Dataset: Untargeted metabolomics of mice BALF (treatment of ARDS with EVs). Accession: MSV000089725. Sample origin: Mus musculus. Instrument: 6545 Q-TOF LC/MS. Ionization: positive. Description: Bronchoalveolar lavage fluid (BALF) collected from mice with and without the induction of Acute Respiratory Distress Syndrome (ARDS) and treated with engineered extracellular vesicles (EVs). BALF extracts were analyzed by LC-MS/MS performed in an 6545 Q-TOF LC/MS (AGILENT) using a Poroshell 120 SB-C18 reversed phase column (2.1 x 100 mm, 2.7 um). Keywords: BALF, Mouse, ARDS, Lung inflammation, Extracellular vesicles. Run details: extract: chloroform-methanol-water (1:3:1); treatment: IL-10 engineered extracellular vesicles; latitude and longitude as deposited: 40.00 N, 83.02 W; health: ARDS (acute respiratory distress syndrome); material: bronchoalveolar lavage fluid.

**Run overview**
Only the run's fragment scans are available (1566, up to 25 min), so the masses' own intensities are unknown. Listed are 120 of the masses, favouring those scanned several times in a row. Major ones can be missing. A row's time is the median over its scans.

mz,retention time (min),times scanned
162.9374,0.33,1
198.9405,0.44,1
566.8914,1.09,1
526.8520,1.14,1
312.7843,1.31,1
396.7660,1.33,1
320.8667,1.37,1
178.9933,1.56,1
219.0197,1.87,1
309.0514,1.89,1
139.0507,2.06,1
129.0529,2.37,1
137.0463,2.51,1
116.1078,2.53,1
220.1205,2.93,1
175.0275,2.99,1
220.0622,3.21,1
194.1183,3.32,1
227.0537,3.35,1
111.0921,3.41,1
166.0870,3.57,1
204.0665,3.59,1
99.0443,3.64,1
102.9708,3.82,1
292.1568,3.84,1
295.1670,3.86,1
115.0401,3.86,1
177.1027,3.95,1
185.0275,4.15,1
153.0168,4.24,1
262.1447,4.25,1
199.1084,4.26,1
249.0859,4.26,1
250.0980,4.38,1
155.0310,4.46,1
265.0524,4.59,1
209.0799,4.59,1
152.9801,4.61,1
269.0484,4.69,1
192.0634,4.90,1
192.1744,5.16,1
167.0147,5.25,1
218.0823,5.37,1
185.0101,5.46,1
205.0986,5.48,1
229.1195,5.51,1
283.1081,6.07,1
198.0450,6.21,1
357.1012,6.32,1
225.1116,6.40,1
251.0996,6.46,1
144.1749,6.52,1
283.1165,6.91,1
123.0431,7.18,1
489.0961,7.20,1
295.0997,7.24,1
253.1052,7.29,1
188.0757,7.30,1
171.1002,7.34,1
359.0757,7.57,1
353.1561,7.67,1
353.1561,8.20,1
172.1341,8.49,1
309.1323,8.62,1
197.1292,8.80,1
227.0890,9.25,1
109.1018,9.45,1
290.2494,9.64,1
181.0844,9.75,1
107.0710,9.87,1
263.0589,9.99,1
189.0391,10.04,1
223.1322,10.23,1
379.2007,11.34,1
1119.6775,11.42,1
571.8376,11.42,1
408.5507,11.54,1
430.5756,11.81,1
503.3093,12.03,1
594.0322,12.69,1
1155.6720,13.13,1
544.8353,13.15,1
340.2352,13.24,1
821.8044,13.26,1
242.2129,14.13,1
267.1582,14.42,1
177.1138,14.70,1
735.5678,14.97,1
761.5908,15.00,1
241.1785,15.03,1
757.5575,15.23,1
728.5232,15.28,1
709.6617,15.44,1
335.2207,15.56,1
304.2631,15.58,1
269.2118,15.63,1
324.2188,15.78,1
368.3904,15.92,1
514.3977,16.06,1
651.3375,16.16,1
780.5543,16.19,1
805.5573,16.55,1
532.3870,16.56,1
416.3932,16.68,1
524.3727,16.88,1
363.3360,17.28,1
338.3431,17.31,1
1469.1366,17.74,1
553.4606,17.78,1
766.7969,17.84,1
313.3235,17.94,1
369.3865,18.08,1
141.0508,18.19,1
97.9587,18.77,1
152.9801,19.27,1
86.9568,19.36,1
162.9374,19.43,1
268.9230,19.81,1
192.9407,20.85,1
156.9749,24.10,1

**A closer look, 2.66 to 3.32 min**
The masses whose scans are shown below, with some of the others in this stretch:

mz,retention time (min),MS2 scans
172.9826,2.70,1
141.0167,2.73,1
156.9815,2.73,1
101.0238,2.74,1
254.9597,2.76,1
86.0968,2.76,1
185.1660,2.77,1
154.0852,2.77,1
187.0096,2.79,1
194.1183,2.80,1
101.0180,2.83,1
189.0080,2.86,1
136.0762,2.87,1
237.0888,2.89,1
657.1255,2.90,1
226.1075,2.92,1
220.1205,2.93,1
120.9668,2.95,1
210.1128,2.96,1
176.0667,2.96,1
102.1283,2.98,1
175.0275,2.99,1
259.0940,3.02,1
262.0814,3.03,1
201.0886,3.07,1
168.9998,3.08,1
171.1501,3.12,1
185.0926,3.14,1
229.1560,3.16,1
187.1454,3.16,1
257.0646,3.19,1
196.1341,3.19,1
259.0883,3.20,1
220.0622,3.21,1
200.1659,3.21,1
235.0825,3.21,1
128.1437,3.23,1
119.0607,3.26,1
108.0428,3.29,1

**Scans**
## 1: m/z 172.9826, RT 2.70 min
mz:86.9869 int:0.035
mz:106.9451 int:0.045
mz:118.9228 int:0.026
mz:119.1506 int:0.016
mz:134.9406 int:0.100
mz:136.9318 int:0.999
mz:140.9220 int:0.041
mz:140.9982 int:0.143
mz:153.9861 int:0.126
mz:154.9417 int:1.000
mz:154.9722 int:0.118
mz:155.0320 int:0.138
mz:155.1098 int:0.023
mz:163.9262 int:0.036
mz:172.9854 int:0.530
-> Likely inorganic or metal-containing ion. Estimated probability 0.80.

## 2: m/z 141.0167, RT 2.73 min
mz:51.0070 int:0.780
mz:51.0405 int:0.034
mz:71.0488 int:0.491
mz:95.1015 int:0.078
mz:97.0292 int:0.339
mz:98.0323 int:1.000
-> Tentative composition C4H6NaO4+. This ion alone may not settle the call. Much of the strong signal is not assigned to this ion.

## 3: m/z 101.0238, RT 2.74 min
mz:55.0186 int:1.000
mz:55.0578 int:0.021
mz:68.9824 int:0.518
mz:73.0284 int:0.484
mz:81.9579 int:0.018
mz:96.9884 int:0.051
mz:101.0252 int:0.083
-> Ion formula C4H5O3+; adduct and structure open. Estimated probability 1.00.
Assigned peaks:
  55.0186 C3H3O+ (CH2O2 lost)
  73.0284 C3H5O2+ (CO lost)

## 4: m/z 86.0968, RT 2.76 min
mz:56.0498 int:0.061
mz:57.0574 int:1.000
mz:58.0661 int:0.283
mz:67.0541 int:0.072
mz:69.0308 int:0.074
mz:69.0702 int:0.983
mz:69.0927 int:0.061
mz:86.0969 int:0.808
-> Ion C5H12N+, likely [M+H]+ of C5H11N; structure open. Estimated probability 0.81.
Assigned peaks:
  56.0498 C3H6N+ (C2H6 lost)
  58.0661 C3H8N+ (C2H4 lost)
  69.0702 C5H9+ (NH3 lost)
  86.0969 C5H12N+ (precursor)

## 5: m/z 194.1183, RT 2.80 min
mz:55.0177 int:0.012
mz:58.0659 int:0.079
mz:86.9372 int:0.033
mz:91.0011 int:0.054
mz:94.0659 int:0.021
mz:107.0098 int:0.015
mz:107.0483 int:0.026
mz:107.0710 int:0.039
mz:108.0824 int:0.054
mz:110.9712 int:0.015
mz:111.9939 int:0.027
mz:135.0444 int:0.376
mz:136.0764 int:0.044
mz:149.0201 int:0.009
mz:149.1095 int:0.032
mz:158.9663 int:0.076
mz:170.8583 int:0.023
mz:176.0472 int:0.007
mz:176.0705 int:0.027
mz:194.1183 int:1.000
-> Ion C11H16NO2+, likely [M+H]+ of C11H15NO2; structure open. Estimated probability 0.92.
Assigned peaks:
  58.0659 C3H8N+ (C8H8O2 lost)
  94.0659 C6H8N+ (C5H8O2 lost)
  107.0483 C7H7O+ (C4H9NO lost)
  108.0824 C7H10N+ (C4H6O2 lost)
  135.0444 C8H7O2+ (C3H9N lost)
  136.0764 C8H10NO+ (C3H6O lost)
  194.1183 C11H16NO2+ (precursor)

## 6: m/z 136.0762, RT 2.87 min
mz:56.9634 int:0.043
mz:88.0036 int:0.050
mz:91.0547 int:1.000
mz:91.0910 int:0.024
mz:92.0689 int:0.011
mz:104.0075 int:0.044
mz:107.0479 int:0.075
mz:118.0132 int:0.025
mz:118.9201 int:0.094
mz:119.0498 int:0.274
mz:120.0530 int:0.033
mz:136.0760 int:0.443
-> Ion formula C8H10NO+; adduct and structure open. Estimated probability 0.98. Likely class: Phenols. This scan alone may not settle the call.
Assigned peaks:
  91.0547 C7H7+ (CH3NO lost)
  119.0498 C8H7O+ (NH3 lost)
  136.0760 C8H10NO+ (precursor)

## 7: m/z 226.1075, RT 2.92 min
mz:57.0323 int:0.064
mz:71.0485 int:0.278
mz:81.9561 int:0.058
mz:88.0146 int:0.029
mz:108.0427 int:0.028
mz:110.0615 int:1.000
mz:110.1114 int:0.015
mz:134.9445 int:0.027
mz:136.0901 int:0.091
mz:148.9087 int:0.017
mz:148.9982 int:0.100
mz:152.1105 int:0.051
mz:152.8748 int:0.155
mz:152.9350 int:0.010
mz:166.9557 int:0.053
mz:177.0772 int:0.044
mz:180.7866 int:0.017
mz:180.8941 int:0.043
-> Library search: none. Formula candidates: C11H16NO4+ 0.38.

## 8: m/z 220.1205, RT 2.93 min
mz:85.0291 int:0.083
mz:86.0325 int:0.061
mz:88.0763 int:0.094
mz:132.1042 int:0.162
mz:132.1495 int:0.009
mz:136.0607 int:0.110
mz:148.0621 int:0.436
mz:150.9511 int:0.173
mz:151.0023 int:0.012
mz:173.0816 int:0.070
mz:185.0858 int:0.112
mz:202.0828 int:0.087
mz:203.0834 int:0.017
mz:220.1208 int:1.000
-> Tentative composition C10H14N5O+. The call may need more than this one scan.

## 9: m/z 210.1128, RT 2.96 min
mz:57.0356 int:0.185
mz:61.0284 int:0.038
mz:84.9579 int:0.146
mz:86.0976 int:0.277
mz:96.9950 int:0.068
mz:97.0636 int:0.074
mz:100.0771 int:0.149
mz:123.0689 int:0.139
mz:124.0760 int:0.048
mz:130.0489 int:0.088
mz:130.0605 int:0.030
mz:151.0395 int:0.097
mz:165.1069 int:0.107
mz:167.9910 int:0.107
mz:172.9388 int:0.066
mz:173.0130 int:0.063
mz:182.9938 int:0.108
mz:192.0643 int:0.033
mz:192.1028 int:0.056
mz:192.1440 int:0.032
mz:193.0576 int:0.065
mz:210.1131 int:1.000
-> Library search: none. Formula: undetermined. Mass differences fit H2O to 192.1028, C3H9N to 151.0395.

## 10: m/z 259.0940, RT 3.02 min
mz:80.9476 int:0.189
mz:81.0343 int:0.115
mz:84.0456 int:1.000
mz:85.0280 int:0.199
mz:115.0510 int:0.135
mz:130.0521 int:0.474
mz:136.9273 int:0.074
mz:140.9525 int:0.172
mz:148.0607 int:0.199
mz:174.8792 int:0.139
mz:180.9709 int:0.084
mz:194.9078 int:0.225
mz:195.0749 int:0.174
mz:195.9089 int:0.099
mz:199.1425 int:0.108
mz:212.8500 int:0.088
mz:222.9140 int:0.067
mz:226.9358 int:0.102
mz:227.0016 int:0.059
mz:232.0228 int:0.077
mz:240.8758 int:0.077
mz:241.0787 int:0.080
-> Ion C10H15N2O6+, likely [M+H]+ of C10H14N2O6; structure open. Estimated probability 0.79. Likely class: Carboxylic acids and derivatives.
Assigned peaks:
  81.0343 C5H5O+ (C5H10N2O5 lost)
  84.0456 C4H6NO+ (C6H9NO5 lost)
  85.0280 C4H5O2+ (C6H10N2O4 lost)
  115.0510 C4H7N2O2+ (C6H8O4 lost)
  148.0607 C5H10NO4+ (C5H5NO2 lost)
Structure candidates, most likely first:
  O=C(O)CCC1N=C(O)C(CCC(=O)O)N=C1O as [M+H]+ 17%
  PyroGlu-Glu, O=C(O)CCC(NC(=O)C1CCC(=O)N1)C(=O)O as [M+H]+ 9%
  .gamma.-Glutamyl-L-glutamic Acid, NC(CCC(=O)NC(CCC(=O)O)C(=O)O)C(=O)O as [M+H-H2O]+ 4%
  other 70%

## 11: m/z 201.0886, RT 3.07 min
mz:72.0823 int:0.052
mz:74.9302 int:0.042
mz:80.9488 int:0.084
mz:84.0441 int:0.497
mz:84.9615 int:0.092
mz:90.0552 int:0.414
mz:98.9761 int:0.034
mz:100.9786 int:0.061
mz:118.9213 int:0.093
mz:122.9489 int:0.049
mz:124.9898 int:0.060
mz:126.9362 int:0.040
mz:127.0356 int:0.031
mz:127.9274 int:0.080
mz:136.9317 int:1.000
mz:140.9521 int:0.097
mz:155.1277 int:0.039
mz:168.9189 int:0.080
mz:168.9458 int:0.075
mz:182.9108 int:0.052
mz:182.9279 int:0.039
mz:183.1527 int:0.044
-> Tentative composition C8H13N2O4+. The call may need more than this one scan. Much of the strong signal is not assigned to this ion.

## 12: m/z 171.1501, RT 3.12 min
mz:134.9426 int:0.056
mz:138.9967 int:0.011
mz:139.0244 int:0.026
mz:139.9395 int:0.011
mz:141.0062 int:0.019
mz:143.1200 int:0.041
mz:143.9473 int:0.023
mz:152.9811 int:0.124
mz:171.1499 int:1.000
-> Ion formula C9H19N2O+; adduct and structure open. This scan alone may not settle the call.

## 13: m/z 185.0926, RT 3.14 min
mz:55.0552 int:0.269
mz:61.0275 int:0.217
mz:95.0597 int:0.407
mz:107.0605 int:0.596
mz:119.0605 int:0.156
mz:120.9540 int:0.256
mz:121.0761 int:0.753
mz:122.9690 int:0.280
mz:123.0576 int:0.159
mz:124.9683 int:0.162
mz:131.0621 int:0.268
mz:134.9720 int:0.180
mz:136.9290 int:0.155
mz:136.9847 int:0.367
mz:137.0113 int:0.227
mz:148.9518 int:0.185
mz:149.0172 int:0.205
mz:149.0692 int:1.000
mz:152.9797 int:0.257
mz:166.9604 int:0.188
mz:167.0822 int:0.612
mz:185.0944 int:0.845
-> Ion C8H13N2O3+, likely [M+H]+ of C8H12N2O3; structure open.

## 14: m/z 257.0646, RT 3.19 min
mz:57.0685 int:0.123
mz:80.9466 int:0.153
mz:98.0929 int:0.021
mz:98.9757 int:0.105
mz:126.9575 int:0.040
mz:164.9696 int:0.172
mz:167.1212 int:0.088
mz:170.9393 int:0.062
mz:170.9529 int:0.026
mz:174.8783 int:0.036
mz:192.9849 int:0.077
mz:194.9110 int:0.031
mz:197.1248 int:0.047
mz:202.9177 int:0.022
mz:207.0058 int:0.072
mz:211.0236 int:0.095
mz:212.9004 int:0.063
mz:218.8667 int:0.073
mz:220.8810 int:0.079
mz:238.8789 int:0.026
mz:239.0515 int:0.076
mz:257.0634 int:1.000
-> Ion formula C9H14NaO7+; adduct and structure open. This ion alone may not settle the call.

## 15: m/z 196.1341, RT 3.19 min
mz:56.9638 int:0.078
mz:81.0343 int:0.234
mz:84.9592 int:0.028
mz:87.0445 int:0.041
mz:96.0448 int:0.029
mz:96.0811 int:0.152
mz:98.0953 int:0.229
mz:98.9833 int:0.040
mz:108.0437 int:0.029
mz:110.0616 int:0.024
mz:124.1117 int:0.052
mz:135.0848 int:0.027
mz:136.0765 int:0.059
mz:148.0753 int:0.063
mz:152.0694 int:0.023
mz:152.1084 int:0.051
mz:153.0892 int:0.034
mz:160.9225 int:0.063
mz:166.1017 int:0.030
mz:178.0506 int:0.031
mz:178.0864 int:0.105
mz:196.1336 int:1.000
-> Ion formula C11H18NO2+; adduct and structure open. Estimated probability 0.98.
Assigned peaks:
  81.0343 C5H5O+ (C6H13NO lost)
  87.0445 C4H7O2+ (C7H11N lost)
  96.0448 C5H6NO+ (C6H12O lost)
  96.0811 C6H10N+ (C5H8O2 lost)
  98.0953 C6H12N+ (C5H6O2 lost)
  108.0437 C6H6NO+ (C5H12O lost)
  110.0616 C6H8NO+ (C5H10O lost)
  124.1117 C8H14N+ (C3H4O2 lost)
  136.0765 C8H10NO+ (C3H8O lost)
  148.0753 C9H10NO+
  152.1084 C9H14NO+ (C2H4O lost)
  196.1336 C11H18NO2+ (precursor)

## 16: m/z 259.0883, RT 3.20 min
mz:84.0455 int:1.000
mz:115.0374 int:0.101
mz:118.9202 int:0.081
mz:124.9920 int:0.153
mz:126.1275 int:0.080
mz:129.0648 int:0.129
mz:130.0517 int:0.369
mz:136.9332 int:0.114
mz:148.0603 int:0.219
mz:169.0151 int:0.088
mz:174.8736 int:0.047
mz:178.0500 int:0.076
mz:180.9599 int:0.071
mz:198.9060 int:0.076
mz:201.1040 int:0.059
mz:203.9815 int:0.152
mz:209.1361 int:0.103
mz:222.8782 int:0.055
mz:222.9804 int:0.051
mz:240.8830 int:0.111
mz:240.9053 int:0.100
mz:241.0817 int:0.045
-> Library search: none. Formula: undetermined.

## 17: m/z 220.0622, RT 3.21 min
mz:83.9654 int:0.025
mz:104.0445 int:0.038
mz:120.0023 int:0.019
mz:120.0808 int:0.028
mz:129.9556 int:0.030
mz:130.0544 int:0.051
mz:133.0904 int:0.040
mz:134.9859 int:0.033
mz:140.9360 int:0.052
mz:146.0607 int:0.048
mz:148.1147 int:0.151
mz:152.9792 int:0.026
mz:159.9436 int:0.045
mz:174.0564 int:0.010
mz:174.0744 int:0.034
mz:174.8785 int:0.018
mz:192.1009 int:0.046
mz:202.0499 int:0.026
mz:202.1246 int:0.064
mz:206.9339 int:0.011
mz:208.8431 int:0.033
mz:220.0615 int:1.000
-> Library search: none. Formula: undetermined. Mass differences fit H2O to 202.0499, C2H2O3 to 146.0607.

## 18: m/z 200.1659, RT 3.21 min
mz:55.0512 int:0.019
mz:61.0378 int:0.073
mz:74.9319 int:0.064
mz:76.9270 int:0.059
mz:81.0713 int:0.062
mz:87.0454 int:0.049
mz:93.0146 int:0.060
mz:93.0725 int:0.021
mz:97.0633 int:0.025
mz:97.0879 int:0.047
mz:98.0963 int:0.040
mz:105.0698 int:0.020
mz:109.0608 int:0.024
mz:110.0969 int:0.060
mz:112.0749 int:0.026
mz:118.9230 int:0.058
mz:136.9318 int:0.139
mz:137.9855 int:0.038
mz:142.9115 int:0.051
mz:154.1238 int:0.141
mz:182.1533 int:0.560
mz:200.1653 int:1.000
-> Ion C11H22NO2+, likely [M+H]+ of C11H21NO2; structure open. Estimated probability 0.78.
Assigned peaks:
  81.0713 C6H9+ (C5H13NO2 lost)
  87.0454 C4H7O2+ (C7H15N lost)
  98.0963 C6H12N+ (C5H10O2 lost)
  110.0969 C7H12N+ (C4H10O2 lost)
  112.0749 C6H10NO+ (C5H12O lost)
  154.1238 C9H16NO+ (C2H6O lost)
  182.1533 C11H20NO+ (H2O lost)
  200.1653 C11H22NO2+ (precursor)

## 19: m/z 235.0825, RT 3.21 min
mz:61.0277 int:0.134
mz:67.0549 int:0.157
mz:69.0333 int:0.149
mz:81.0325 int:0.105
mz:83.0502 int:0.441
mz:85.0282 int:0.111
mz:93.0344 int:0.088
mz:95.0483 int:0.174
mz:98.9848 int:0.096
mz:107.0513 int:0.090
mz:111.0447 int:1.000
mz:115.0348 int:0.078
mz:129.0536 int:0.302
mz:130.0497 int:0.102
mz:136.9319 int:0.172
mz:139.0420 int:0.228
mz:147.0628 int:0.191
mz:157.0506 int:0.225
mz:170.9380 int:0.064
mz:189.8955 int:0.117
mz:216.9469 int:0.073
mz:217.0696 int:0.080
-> Ion C9H15O7+, likely [M+H]+ of C9H14O7; structure open. Estimated probability 0.94. Likely class: Organooxygen compounds.
Assigned peaks:
  61.0277 C2H5O2+ (C7H10O5 lost)
  67.0549 C5H7+ (C4H8O7 lost)
  69.0333 C4H5O+ (C5H10O6 lost)
  81.0325 C5H5O+ (C4H10O6 lost)
  83.0502 C5H7O+ (C4H8O6 lost)
  85.0282 C4H5O2+ (C5H10O5 lost)
  93.0344 C6H5O+
  95.0483 C6H7O+ (C3H8O6 lost)
  111.0447 C6H7O2+ (C3H8O5 lost)
  129.0536 C6H9O3+ (C3H6O4 lost)
  157.0506 C7H9O4+ (C2H6O3 lost)
  217.0696 C9H13O6+ (H2O lost)
Structure candidates for C9H14O7 [M+H]+, most likely first:
  3-acetyloxy-1,4,5-trihydroxycyclohexane-1-carboxylic acid, CC(=O)OC1CC(O)(C(=O)O)CC(O)C1O (in silico) 11%
  other 89%

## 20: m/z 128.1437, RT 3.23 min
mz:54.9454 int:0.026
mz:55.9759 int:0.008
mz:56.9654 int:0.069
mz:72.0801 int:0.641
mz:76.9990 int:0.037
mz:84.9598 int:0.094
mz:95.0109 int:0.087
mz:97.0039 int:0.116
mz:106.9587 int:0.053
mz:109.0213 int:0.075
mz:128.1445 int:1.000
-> Ion C8H18N+, likely [M+H]+ of C8H17N; structure open. Estimated probability 0.93.
Assigned peaks:
  72.0801 C4H10N+ (C4H8 lost)
  128.1445 C8H18N+ (precursor)

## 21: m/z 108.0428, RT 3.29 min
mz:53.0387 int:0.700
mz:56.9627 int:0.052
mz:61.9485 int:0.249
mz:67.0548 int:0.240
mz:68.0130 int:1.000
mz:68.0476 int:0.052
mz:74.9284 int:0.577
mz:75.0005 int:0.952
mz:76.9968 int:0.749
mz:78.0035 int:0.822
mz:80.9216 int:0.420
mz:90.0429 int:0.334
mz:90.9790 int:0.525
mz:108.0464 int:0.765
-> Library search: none. Formula: undetermined.

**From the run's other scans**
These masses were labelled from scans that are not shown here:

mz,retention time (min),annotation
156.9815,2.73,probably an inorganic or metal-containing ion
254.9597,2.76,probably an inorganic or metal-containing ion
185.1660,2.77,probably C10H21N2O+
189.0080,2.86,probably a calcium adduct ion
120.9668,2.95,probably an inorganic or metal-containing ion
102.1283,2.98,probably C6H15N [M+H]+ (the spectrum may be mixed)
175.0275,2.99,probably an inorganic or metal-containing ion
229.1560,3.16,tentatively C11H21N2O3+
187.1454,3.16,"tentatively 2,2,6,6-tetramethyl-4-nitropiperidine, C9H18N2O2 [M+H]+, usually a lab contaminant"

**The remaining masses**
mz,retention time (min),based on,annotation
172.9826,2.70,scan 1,probably an inorganic or metal-containing ion
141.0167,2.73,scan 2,tentatively C4H6NaO4+ (the spectrum may be mixed)
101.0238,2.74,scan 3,C4H5O3+
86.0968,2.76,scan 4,probably C5H11N [M+H]+
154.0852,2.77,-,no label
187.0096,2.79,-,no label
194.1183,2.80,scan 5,probably C11H15NO2 [M+H]+
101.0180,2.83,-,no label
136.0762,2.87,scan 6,probably C8H10NO+
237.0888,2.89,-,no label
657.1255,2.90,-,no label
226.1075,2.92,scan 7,no label
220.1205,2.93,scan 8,tentatively C10H14N5O+
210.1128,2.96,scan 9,no label
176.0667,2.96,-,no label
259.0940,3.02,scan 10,probably C10H14N2O6 [M+H]+
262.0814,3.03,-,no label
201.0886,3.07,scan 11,tentatively C8H13N2O4+ (the spectrum may be mixed)
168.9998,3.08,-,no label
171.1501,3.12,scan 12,probably C9H19N2O+
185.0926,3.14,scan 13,probably C8H12N2O3 [M+H]+
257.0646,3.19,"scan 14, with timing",probably [M+Na]+ of the molecule that gives 235.0825 (C9H14O7)
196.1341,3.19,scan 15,C11H18NO2+
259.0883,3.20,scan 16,no label
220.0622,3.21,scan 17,no label
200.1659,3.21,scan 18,probably C11H21NO2 [M+H]+
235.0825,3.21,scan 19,probably C9H14O7 [M+H]+
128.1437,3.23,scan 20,probably C8H17N [M+H]+
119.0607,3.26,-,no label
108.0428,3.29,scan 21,no label

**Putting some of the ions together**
- At 3.21 min, 2 masses probably come from one molecule, C9H14O7: 235.0825 [M+H]+ and 257.0646 [M+Na]+.